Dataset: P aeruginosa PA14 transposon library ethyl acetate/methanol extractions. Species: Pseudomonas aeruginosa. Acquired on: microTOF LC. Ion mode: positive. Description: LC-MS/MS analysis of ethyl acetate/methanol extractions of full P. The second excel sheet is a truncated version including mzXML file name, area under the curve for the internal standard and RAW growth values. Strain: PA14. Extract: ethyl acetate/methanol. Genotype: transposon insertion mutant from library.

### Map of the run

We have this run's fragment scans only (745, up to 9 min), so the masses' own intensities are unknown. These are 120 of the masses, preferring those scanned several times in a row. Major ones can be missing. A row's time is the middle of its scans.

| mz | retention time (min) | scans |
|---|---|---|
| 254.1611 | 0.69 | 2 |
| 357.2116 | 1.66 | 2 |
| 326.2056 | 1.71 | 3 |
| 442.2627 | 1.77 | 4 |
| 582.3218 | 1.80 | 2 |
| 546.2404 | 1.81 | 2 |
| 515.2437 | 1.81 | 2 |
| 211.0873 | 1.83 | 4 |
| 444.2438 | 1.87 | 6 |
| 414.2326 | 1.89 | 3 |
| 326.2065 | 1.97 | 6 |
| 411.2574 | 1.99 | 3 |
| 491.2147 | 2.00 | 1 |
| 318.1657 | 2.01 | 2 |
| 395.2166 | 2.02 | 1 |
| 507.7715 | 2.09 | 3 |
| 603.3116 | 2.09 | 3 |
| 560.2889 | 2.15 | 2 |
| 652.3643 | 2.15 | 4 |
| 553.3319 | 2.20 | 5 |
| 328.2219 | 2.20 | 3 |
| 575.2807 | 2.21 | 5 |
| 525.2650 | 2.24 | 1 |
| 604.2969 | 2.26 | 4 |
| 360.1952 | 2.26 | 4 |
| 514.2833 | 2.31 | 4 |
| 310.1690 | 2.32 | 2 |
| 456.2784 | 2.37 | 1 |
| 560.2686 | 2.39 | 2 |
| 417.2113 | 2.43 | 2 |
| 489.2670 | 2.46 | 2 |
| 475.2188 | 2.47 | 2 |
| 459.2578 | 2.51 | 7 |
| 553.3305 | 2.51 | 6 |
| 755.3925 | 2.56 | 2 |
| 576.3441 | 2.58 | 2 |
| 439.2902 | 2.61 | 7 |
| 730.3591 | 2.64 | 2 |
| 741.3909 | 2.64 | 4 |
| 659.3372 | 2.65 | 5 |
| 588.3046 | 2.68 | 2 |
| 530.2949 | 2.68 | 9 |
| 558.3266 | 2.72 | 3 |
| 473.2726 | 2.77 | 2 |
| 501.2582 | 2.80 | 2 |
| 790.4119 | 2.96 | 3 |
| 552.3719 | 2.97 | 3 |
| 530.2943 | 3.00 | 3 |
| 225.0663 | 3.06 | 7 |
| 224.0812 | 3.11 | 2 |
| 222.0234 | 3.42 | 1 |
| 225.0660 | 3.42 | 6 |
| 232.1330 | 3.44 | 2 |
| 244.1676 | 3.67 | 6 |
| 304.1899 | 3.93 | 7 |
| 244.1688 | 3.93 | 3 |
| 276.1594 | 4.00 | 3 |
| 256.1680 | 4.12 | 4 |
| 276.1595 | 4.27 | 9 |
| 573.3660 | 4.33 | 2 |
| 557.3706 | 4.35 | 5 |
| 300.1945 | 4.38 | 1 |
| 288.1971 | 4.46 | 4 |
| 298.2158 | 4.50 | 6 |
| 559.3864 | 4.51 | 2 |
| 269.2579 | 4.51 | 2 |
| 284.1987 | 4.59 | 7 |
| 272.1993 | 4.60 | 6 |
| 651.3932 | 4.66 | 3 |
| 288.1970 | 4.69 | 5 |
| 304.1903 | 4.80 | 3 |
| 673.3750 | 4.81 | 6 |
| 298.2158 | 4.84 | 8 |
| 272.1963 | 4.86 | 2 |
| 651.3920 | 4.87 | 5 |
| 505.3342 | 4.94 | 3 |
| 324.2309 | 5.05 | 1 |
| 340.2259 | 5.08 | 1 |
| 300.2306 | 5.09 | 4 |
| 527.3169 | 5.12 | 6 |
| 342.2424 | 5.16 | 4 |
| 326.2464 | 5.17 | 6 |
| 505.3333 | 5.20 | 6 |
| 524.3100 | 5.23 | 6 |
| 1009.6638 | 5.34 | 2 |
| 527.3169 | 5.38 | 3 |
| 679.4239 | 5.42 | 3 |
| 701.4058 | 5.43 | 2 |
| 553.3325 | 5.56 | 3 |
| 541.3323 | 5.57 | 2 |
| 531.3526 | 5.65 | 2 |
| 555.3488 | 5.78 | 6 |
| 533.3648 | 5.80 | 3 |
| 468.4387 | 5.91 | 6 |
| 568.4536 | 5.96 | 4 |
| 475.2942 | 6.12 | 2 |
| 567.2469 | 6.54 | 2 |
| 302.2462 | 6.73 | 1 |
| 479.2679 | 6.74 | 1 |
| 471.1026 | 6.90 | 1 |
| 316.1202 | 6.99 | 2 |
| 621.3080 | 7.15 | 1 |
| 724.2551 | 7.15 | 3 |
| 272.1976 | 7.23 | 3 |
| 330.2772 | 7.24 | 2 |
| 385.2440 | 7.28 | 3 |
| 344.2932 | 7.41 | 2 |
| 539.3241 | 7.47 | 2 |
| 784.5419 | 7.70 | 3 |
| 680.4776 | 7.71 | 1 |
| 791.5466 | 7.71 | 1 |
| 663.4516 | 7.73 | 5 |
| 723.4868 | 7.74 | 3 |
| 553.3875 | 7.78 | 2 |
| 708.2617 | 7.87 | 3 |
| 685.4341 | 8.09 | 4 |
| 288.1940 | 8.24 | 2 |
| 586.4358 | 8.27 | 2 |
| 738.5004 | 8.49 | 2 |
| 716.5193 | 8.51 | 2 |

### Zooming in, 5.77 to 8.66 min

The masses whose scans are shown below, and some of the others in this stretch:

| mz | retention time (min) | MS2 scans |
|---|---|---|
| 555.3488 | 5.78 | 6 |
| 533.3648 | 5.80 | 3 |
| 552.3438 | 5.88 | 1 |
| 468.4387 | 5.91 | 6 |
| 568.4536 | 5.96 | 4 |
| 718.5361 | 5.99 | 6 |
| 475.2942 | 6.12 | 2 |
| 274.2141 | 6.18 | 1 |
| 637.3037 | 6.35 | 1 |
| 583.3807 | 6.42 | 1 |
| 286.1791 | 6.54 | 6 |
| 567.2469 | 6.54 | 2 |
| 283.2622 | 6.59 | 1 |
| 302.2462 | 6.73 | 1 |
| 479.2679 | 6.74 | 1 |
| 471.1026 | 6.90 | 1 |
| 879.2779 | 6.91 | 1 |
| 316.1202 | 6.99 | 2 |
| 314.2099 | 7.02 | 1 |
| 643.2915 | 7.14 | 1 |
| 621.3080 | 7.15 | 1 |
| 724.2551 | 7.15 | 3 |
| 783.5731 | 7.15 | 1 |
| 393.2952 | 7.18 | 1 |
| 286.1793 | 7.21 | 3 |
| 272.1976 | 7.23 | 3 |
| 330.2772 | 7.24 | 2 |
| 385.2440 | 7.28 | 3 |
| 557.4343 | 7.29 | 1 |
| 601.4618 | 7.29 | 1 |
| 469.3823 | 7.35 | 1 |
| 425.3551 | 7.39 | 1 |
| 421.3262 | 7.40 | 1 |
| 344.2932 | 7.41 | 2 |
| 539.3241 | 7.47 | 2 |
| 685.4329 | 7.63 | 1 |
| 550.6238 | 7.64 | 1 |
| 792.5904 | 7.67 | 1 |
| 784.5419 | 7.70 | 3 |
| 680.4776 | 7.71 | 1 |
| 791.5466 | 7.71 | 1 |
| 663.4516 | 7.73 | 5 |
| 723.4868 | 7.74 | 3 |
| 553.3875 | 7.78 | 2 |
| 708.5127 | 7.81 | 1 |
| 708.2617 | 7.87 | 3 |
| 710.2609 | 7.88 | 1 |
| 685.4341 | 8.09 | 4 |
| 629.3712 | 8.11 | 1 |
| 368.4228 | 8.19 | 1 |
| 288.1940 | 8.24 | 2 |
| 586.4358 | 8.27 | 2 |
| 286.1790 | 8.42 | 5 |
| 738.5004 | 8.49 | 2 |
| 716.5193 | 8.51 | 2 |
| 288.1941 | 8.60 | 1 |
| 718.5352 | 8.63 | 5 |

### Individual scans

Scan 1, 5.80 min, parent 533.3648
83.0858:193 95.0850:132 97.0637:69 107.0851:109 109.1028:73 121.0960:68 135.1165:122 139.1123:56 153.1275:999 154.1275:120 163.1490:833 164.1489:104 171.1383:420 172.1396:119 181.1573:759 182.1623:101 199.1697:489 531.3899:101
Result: Tentatively CCCCCCCCCC(CC(=O)OC(CCCCCCC)CC(=O)O)OC1OC(C)C(O)C(O)C1O or a related isomer (C28H52O9, [M+H]+). Likely class: Fatty Acyls.
Peak assignments:
- 83.0858 C6H11+
- 95.0850 C7H11+
- 97.0637 C6H9O+
- 107.0851 C8H11+
- 109.1028 C8H13+
- 135.1165 C10H15+
- 139.1123 C9H15O+
- 153.1275 C10H17O+
- 163.1490 C12H19+
- 171.1383 C10H19O2+
- 181.1573 C12H21O+
- 199.1697 C12H23O2+
Chance of each structure for C28H52O9 [M+H]+:
- CCCCCCCCCC(CC(=O)OC(CCCCCCC)CC(=O)O)OC1OC(C)C(O)C(O)C1O (26%)
- CCCCCCCCCC(CC(=O)O)OC(=O)CC(CCCCCCC)OC1OC(C)C(O)C(O)C1O (18%)
- not listed (56%)

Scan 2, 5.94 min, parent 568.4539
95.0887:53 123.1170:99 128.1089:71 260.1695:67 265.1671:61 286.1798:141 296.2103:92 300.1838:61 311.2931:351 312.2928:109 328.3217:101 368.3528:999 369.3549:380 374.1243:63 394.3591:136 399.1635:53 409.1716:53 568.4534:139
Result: Ion C33H62NO6+, likely [M+H]+ of C33H61NO6; structure open. This scan alone may not settle the call.
Peak assignments:
- 123.1170 C9H15+
- 286.1798 C18H24NO2+
- 300.1838 C15H26NO5+
- 311.2931 C20H39O2+
- 312.2928 C19H38NO2+
- 328.3217 C20H42NO2+
- 368.3528 C23H46NO2+
- 568.4534 C33H62NO6+ (precursor)
Chance of each structure for C33H61NO6 [M+H]+:
- CCCCCCCCCCCCCCCCCC(=O)OCCN1C(C)(C)CC(OC(=O)CCC(=O)O)CC1(C)C (in silico) (14%)
- not listed (86%)

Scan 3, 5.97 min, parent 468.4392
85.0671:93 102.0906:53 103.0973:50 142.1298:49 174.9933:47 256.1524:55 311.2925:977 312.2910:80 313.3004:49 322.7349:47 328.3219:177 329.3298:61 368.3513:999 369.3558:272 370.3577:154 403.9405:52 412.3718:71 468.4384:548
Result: Tentatively CCCCCCCCCCCCCCCCCC(=O)OCCN1C(C)(C)CC(O)CC1(C)C or a related isomer (C29H57NO3, [M+H]+). Likely class: Fatty Acyls.
Peak assignments:
- 102.0906 C5H12NO+
- 311.2925 C20H39O2+ (C9H19NO lost)
- 312.2910 C19H38NO2+ (C10H20O lost)
- 328.3219 C20H42NO2+ (C9H16O lost)
- 368.3513 C23H46NO2+ (C6H12O lost)
- 468.4384 C29H58NO3+ (precursor)

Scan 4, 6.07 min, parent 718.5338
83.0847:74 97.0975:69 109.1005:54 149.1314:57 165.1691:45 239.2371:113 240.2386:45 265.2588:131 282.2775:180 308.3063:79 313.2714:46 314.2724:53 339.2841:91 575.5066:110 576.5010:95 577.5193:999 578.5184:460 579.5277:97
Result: Ion C39H77NO8P+, likely [M+H]+ of C39H76NO8P; structure open. Likely class: Glycerophospholipids.
Peak assignments:
- 83.0847 C6H11+
- 109.1005 C8H13+
- 149.1314 C11H17+
- 239.2371 C16H31O+
- 282.2775 C18H36NO+
- 313.2714 C19H37O3+
- 575.5066 C37H67O4+
- 576.5010 C36H66NO4+
- 577.5193 C37H69O4+ (C2H8NO4P lost)

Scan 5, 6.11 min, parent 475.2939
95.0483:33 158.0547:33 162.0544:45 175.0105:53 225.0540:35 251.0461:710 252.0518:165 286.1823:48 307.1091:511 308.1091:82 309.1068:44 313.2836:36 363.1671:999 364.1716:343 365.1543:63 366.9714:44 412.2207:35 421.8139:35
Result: Ion formula C28H44O4P+; adduct and structure open. Some main peaks are unassigned, so the spectrum may be mixed.

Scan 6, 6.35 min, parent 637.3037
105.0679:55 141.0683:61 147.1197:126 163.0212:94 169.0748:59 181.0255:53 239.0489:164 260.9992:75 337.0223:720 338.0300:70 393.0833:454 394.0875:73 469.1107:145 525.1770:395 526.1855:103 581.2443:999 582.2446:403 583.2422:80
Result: Tentative composition C33H51O8P2+.
Peak assignments:
- 181.0255 C5H10O5P+
- 393.0833 C15H23O8P2+
- 525.1770 C25H35O8P2+ (C8H16 lost)
- 581.2443 C29H43O8P2+ (C4H8 lost)
Chance of each structure for C33H50O8P2 [M+H]+:
- CC(C)(C)c1ccc(OP2(=O)OCC3(CO2)COP(=O)(Oc2ccc(C(C)(C)C)cc2C(C)(C)C)OC3)c(C(C)(C)C)c1 (47%)
- not listed (53%)

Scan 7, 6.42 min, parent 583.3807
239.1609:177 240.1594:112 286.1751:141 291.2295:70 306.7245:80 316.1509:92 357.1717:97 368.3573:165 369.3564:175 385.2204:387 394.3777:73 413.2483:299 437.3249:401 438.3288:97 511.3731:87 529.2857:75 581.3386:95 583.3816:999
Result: Ion C30H56NaO9+, likely [M+Na]+ of C30H56O9; structure open. This scan alone may not settle the call.
Peak assignments:
- 239.1609 C12H24NaO3+
- 413.2483 C20H38NaO7+ (C10H18O2 lost)
- 583.3816 C30H56NaO9+ (precursor)
Chance of each structure for C30H56O9 [M+Na]+:
- CCCCCCCCCC(CC(=O)O)OC(=O)CC(CCCCCCCCC)OC1OC(C)C(O)C(O)C1O (36%)
- not listed (64%)

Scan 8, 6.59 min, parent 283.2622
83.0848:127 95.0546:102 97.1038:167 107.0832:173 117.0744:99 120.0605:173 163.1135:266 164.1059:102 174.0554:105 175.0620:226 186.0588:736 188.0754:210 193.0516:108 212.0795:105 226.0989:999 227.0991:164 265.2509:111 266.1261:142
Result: Tentative composition C18H35O2+. This scan alone may not settle the call. Some main peaks are unassigned, so the spectrum may be mixed.

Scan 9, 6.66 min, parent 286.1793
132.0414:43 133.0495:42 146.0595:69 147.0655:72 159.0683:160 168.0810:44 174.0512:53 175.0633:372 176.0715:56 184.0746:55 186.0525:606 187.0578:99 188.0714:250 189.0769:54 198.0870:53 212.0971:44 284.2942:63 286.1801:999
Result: Ion C18H24NO2+, likely [M+H]+ of C18H23NO2; structure open.
Peak assignments:
- 146.0595 C9H8NO+ (C9H16O lost)
- 168.0810 C12H10N+ (C6H14O2 lost)
- 176.0715 C10H10NO2+ (C8H14 lost)
- 188.0714 C11H10NO2+ (C7H14 lost)
- 286.1801 C18H24NO2+ (precursor)
Chance of each structure for C18H23NO2 [M+H]+:
- 1-hydroxy-2-(non-1-en-1-yl)quinolin-4-one, CCCCCCCC=Cc1cc(=O)c2ccccc2n1O (20%)
- 1-hydroxy-2-[(E)-non-2-enyl]quinolin-4-one, CCCCCCC=CCc1cc(=O)c2ccccc2n1O (6%)
- not listed (74%)

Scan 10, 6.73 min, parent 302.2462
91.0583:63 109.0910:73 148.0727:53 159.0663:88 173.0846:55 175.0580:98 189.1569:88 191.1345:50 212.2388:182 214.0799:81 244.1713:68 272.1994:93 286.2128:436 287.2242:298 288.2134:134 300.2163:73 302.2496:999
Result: Tentative composition C20H32NO+. This scan alone may not settle the call.

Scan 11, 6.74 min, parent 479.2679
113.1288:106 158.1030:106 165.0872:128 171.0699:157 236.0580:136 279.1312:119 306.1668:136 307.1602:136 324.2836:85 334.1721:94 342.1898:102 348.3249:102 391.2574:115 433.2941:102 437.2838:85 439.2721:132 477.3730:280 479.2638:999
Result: Tentative composition C28H41NaO3P+. Another ion of the same compound would help confirm this.

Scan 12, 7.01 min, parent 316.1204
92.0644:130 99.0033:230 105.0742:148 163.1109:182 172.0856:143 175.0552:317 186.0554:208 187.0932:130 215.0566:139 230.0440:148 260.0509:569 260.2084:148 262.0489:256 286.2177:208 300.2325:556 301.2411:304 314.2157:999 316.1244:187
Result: Tentative composition C17H19ClN3O+. This scan alone may not settle the call. Some main peaks are unassigned, so the spectrum may be mixed.

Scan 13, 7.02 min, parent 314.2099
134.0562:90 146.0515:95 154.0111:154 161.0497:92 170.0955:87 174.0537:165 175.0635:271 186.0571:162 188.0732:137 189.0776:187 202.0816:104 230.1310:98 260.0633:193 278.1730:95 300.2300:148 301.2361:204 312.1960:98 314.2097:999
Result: Tentative composition C20H28NO2+. This scan alone may not settle the call.

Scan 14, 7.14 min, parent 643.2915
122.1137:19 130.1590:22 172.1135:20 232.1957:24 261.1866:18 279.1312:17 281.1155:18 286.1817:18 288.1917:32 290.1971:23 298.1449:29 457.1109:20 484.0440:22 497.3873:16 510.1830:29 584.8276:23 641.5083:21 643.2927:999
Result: Ion formula C33H50NaO7P2+; adduct and structure open. Another ion of the same compound would help confirm this.

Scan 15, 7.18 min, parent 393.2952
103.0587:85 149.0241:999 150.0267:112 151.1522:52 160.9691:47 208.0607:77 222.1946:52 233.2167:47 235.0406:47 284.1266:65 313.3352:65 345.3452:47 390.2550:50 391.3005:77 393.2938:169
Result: Tentative composition C22H42NaO4+. This scan alone may not settle the call.

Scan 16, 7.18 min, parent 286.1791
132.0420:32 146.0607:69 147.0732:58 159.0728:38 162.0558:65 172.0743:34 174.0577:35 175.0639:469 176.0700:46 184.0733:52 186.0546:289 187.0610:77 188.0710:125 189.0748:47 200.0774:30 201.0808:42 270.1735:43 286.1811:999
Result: Ion C18H24NO2+, likely [M+H]+ of C18H23NO2; structure open. Likely class: Quinolines and derivatives.
Peak assignments:
- 146.0607 C9H8NO+ (C9H16O lost)
- 162.0558 C9H8NO2+ (C9H16 lost)
- 172.0743 C11H10NO+ (C7H14O lost)
- 186.0546 C11H8NO2+ (C7H16 lost)
- 188.0710 C11H10NO2+ (C7H14 lost)
- 286.1811 C18H24NO2+ (precursor)
Chance of each structure for C18H23NO2 [M+H]+:
- 1-hydroxy-2-(non-1-en-1-yl)quinolin-4-one, CCCCCCCC=Cc1cc(=O)c2ccccc2n1O (31%)
- CCCCCCCC=Cc1[nH]c2ccccc2c(=O)c1O (in silico) (12%)
- not listed (57%)

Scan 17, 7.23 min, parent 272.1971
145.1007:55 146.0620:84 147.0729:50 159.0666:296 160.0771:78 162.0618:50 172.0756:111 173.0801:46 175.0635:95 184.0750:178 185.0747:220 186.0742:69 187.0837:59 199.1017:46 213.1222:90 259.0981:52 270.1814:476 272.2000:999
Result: Likely magnesium adduct ion: MgC13H27N3Na+. This scan alone may not settle the call.

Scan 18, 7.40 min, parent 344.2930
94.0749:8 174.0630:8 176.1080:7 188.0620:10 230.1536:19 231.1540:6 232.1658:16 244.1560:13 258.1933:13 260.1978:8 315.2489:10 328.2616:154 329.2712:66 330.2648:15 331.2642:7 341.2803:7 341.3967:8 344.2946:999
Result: Tentative composition C23H38NO+. This scan alone may not settle the call.
Peak assignments:
- 176.1080 C11H14NO+ (C12H24 lost)
- 230.1536 C15H20NO+ (C8H18 lost)
- 260.1978 C17H26NO+ (C6H12 lost)
- 328.2616 C22H34NO+ (CH4 lost)
- 344.2946 C23H38NO+ (precursor)

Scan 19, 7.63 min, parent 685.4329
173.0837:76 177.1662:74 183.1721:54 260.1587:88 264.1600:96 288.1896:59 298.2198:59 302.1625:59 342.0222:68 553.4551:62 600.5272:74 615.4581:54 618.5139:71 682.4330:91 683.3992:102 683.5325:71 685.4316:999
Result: Tentative composition C42H63NaO4P+. Another ion of the same compound would help confirm this.

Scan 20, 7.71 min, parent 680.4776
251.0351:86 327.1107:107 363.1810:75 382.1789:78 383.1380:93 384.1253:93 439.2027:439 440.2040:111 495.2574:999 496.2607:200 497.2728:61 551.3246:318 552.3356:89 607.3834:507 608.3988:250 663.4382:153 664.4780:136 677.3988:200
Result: Tentative composition C42H67NO4P+.

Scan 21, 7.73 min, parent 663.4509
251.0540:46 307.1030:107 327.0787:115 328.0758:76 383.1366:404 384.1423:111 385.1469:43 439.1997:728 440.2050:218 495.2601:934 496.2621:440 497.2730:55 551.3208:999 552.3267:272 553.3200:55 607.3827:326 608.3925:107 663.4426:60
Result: Likely Tris(2,4-di-tert-butylphenyl)phosphate, CC(C)(C)c1ccc(OP(=O)(Oc2ccc(C(C)(C)C)cc2C(C)(C)C)Oc2ccc(C(C)(C)C)cc2C(C)(C)C)c(C(C)(C)C)c1 (C42H63O4P, [M+H]+). Some main peaks are unassigned, so the spectrum may be mixed.

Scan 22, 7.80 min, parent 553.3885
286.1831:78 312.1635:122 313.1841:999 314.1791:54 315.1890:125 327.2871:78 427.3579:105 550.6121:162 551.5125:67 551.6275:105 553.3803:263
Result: Tentative composition C30H58NaO5S+.
Peak assignments:
- 327.2871 C20H39O3+
Chance of each structure for C30H58O5S [M+Na]+:
- Didodecyl 3,3'-sulphinylbispropionate, CCCCCCCCCCCCOC(=O)CC[S+]([O-])CCC(=O)OCCCCCCCCCCCC (48%)
- not listed (52%)

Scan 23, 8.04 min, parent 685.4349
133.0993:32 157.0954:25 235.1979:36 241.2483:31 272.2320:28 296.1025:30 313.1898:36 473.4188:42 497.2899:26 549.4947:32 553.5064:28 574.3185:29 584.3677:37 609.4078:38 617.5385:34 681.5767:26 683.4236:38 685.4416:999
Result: Ion formula C42H63NaO4P+; adduct and structure open. Another ion of the same compound would help confirm this.

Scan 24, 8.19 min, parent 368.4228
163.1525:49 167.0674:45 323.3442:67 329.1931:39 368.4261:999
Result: Tentative composition C25H54N+. This scan alone may not settle the call.

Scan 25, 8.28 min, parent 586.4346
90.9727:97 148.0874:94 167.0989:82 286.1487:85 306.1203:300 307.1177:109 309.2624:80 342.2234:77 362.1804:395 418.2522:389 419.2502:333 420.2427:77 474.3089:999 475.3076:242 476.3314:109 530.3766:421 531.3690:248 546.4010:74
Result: Ion C36H61NO3P+, likely [M+H]+ of C36H60NO3P; structure open. Likely class: Benzene and substituted derivatives.
Peak assignments:
- 418.2522 C24H37NO3P+ (C12H24 lost)
- 474.3089 C28H45NO3P+ (C8H16 lost)
- 476.3314 C28H47NO3P+ (C8H14 lost)
- 530.3766 C32H53NO3P+ (C4H8 lost)
- 546.4010 C33H57NO3P+ (C3H4 lost)
Chance of each structure for C36H60NO3P [M+H]+:
- CCCCN(CCCC)P(=O)(Oc1ccc(C(C)(C)C)cc1C(C)(C)C)Oc1ccc(C(C)(C)C)cc1C(C)(C)C (in silico) (11%)
- CC(C)(C)c1cc(C(C)(C)C)c(OP(N)(=O)Oc2c(C(C)(C)C)cc(C(C)(C)C)cc2C(C)(C)C)c(C(C)(C)C)c1 (in silico) (3%)
- not listed (86%)

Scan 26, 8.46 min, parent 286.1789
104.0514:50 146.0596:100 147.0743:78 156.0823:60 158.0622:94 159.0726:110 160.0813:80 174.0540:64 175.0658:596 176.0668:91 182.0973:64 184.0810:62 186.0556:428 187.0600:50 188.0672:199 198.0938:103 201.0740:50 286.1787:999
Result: Ion C18H24NO2+, likely [M+H]+ of C18H23NO2; structure open.

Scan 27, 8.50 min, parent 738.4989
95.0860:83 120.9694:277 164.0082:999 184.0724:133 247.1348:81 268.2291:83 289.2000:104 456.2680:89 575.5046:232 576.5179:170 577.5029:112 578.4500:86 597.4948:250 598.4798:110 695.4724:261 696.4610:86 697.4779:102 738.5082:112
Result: Ion C39H74NNaO8P+, likely [M+Na]+ of C39H74NO8P; structure open.
Peak assignments:
- 95.0860 C7H11+
- 120.9694 C2H2O4P+
- 164.0082 C2H8NNaO4P+
- 247.1348 C15H19O3+
- 289.2000 C15H29O5+
- 456.2680 C20H43NO8P+
- 696.4610 C36H68NNaO8P+ (C3H6 lost)
- 738.5082 C39H74NNaO8P+ (precursor)

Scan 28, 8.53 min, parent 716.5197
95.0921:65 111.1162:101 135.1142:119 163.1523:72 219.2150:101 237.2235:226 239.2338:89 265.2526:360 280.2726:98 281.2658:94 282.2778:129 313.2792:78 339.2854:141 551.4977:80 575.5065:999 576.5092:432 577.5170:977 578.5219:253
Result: Comes out with scan 27, and the two masses fit one molecule, C39H74NO8P, as [M+Na]+ there and [M+H]+ here. Probably PE 34:2, C39H74NO8P, as [M+H]+.
Peak assignments:
- 111.1162 C8H15+
- 237.2235 C16H29O+
- 265.2526 C18H33O+
- 282.2778 C18H36NO+
- 339.2854 C21H39O3+
- 575.5065 C37H67O4+ (C2H8NO4P lost)

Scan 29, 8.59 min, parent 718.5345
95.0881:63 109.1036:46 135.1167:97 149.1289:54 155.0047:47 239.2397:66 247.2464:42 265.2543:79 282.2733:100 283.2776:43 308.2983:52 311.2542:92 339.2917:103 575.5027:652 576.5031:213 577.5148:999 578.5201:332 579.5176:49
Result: A weak lead: PE 34:1, C39H76NO8P, [M+H]+. This scan alone may not settle the call.
Peak assignments:
- 135.1167 C10H15+
- 239.2397 C16H31O+
- 265.2543 C18H33O+
- 308.2983 C20H38NO+
- 575.5027 C37H67O4+
- 577.5148 C37H69O4+ (C2H8NO4P lost)

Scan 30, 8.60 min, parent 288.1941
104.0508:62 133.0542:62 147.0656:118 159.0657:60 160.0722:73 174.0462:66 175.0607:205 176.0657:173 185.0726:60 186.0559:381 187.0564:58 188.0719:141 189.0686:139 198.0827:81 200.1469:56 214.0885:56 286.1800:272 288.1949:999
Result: Tentative composition C18H26NO2+. This scan alone may not settle the call.

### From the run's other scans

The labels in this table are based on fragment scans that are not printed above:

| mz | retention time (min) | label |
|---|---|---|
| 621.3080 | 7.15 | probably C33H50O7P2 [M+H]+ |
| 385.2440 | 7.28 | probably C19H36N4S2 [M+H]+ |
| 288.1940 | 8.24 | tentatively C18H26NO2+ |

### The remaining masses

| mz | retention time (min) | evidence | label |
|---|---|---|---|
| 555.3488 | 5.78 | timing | probably [M+Na]+ of the molecule that gives 533.3648 (C28H52O9) |
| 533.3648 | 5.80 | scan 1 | tentatively CCCCCCCCCC(CC(=O)OC(CCCCCCC)CC(=O)O)OC1OC(C)C(O)C(O)C1O or an isomer, C28H52O9 [M+H]+ |
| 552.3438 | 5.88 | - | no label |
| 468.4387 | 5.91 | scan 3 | tentatively CCCCCCCCCCCCCCCCCC(=O)OCCN1C(C)(C)CC(O)CC1(C)C or an isomer, C29H57NO3 [M+H]+, usually a lab contaminant |
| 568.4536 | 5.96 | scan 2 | probably C33H61NO6 [M+H]+ |
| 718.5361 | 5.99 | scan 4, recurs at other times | probably C39H76NO8P [M+H]+ (perhaps background, or a peak's tail) |
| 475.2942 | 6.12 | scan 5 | probably C28H44O4P+ (the spectrum may be mixed) |
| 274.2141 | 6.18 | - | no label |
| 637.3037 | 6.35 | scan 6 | tentatively C33H51O8P2+ |
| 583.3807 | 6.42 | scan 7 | probably C30H56O9 [M+Na]+ |
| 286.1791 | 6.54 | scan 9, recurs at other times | probably C18H23NO2 [M+H]+ (perhaps background, or a peak's tail) |
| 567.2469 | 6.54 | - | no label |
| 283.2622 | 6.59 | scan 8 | tentatively C18H35O2+ (the spectrum may be mixed) |
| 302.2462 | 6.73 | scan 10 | tentatively C20H32NO+ |
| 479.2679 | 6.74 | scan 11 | tentatively C28H41NaO3P+ |
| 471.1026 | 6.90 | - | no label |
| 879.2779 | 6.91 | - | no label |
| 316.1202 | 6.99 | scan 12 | tentatively C17H19ClN3O+ (the spectrum may be mixed) |
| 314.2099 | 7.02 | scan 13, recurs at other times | tentatively C20H28NO2+ (perhaps background, or a peak's tail) |
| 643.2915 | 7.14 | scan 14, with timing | probably [M+Na]+ of the molecule that gives 621.3080 (C33H50O7P2) |
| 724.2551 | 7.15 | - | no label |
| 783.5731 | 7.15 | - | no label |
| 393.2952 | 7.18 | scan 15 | tentatively C22H42NaO4+ |
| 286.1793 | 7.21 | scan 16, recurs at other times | probably C18H23NO2 [M+H]+ (perhaps background, or a peak's tail) |
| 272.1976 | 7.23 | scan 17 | probably a magnesium adduct ion |
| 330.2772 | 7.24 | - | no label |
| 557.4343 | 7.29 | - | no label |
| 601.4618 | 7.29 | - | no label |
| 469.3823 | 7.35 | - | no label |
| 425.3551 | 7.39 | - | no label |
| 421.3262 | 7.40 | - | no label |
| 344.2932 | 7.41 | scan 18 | tentatively C23H38NO+ |
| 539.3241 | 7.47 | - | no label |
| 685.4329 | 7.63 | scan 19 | tentatively C42H63NaO4P+ |
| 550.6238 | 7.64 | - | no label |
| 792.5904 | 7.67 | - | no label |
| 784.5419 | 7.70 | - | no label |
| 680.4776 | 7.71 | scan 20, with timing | probably [M+NH4]+ of the molecule that gives 663.4516 (likely Tris(2,4-di-tert-butylphenyl)phosphate), usually a lab contaminant |
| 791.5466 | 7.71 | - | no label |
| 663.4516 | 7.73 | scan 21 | likely Tris(2,4-di-tert-butylphenyl)phosphate, C42H63O4P [M+H]+ (the spectrum may be mixed), usually a lab contaminant |
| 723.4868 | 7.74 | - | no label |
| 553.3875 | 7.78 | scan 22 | tentatively C30H58NaO5S+ |
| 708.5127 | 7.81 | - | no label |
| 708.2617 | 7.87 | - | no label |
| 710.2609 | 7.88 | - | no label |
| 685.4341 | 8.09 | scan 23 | probably C42H63NaO4P+ |
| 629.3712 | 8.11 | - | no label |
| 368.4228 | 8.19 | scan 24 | tentatively C25H54N+ |
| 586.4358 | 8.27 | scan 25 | probably C36H60NO3P [M+H]+ |
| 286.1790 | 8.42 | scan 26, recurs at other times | probably C18H23NO2 [M+H]+ (perhaps background, or a peak's tail) |
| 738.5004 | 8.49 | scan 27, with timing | probably [M+Na]+ of the molecule that gives 716.5193 (likely PE 34:2) |
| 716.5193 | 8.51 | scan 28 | likely PE 34:2, C39H74NO8P [M+H]+ |
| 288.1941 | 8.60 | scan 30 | tentatively C18H26NO2+ |
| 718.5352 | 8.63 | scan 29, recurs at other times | tentatively PE 34:1, C39H76NO8P [M+H]+ (perhaps background, or a peak's tail) |

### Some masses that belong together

- At 5.80 min, 2 masses probably come from one molecule, tentatively CCCCCCCCCC(CC(=O)OC(CCCCCCC)CC(=O)O)OC1OC(C)C(O)C(O)C1O or an isomer (C28H52O9): 533.3648 [M+H]+ and 555.3488 [M+Na]+.
- At 7.15 min, 2 masses probably come from one molecule, C33H50O7P2: 621.3080 [M+H]+ and 643.2915 [M+Na]+.
- At 7.73 min, 2 masses probably come from one molecule, likely Tris(2,4-di-tert-butylphenyl)phosphate (C42H63O4P), usually a lab contaminant: 663.4516 [M+H]+ and 680.4776 [M+NH4]+.
- At 8.51 min, 2 masses probably come from one molecule, likely PE 34:2 (C39H74NO8P): 716.5193 [M+H]+ and 738.5004 [M+Na]+.